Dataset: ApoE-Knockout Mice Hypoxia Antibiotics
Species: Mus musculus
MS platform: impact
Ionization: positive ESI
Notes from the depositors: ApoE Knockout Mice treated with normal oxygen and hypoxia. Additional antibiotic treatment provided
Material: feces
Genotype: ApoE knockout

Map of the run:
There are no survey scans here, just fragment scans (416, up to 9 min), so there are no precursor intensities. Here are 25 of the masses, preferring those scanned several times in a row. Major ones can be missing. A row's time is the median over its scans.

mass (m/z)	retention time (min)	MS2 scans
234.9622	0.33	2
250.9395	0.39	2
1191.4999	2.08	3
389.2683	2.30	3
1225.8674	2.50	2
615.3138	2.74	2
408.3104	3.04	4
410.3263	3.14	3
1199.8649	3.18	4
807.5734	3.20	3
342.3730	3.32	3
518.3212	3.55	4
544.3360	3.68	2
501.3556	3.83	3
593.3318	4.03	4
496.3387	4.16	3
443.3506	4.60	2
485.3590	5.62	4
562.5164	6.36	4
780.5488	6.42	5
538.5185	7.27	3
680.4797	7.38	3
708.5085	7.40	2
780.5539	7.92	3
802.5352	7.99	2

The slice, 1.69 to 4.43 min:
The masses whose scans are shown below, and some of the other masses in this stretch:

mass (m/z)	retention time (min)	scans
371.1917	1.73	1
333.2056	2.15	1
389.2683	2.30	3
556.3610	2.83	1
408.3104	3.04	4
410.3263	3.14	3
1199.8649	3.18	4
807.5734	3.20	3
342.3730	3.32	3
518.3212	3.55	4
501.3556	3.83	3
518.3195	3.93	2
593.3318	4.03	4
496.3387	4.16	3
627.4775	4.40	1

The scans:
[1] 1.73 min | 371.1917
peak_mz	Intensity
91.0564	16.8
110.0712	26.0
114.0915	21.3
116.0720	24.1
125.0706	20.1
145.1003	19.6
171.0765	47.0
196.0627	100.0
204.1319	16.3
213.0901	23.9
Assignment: By mass alone: 116.0720 C5H10NO2+. Formula: undetermined. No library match.

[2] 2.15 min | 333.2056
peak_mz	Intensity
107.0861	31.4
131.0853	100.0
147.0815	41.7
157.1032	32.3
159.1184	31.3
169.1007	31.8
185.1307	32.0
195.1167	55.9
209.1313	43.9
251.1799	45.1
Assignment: C20H29O4+; most likely C20H28O4 as [M+H]+. No structure assigned.
Candidates for C20H28O4 [M+H]+, with the chance of each:
  CC(C)(O)c1ccc2c(c1)C(O)CC1C(C)(C(=O)O)CCCC21C 0.11
  C=C1C(=O)C23CCC4C(C)(C(=O)O)CCCC4(C)C2C(O)CC1C3 0.03
  none of these 0.86
Peak assignments:
  m/z 107.0861 C8H11+
  m/z 131.0853 C10H11+
  m/z 147.0815 C10H11O+
  m/z 159.1184 C12H15+
  m/z 169.1007 C13H13+
  m/z 251.1799 C19H23+

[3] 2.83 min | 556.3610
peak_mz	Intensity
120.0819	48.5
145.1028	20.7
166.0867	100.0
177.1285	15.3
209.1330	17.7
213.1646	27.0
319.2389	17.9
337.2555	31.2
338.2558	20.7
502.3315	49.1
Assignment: Likely Phe-CA, CC(CCC(=O)NC(Cc1ccccc1)C(=O)O)C1CCC2C3C(O)CC4CC(O)CCC4(C)C3CC(O)C12C or a close isomer (C33H49NO6, [M+H]+).
Peak assignments:
  m/z 120.0819 C8H10N+
  m/z 166.0867 C9H12NO2+
  m/z 177.1285 C12H17O+
  m/z 209.1330 C16H17+
  m/z 213.1646 C16H21+
  m/z 337.2555 C24H33O+
  m/z 338.2558 C16H36NO6+
  m/z 502.3315 C33H44NO3+

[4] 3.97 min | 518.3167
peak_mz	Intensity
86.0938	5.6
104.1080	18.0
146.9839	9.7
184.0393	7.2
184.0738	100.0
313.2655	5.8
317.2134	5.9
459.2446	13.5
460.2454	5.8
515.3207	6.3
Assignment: Tentative composition C24H50NNaO7P+. A better scan would help confirm this.
Peak assignments:
  m/z 104.1080 C5H14NO+
  m/z 146.9839 C4H4O4P+

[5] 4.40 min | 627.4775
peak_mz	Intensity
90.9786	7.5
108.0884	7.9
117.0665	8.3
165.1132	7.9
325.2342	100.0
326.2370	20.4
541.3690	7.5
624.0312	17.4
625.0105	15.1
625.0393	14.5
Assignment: Tentative composition C34H68NaO8+. A better scan would help confirm this.
Peak assignments:
  m/z 165.1132 C7H17O4+
  m/z 325.2342 C17H34NaO4+
  m/z 541.3690 C28H54NaO8+

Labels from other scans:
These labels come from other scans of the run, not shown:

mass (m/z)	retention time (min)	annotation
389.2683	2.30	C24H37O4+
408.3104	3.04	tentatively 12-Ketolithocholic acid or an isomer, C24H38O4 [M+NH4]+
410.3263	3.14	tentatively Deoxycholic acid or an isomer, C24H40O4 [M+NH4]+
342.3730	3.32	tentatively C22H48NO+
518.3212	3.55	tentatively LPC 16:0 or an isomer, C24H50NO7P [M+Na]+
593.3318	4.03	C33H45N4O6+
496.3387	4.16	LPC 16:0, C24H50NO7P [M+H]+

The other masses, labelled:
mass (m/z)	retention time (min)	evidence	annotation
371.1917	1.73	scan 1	not assigned
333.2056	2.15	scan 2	probably C20H28O4 [M+H]+
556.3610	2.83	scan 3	likely Phe-CA or an isomer, C33H49NO6 [M+H]+
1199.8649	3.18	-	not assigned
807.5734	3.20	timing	probably [2M+Na]+ of the molecule that gives 410.3263 (tentatively Deoxycholic acid or an isomer)
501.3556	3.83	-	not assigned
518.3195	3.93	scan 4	tentatively C24H50NNaO7P+
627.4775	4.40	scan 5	tentatively C34H68NaO8+

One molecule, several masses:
- At 3.14 min, 2 masses probably come from one molecule, tentatively Deoxycholic acid or an isomer (C24H40O4): 410.3263 [M+NH4]+ and 807.5734 [2M+Na]+.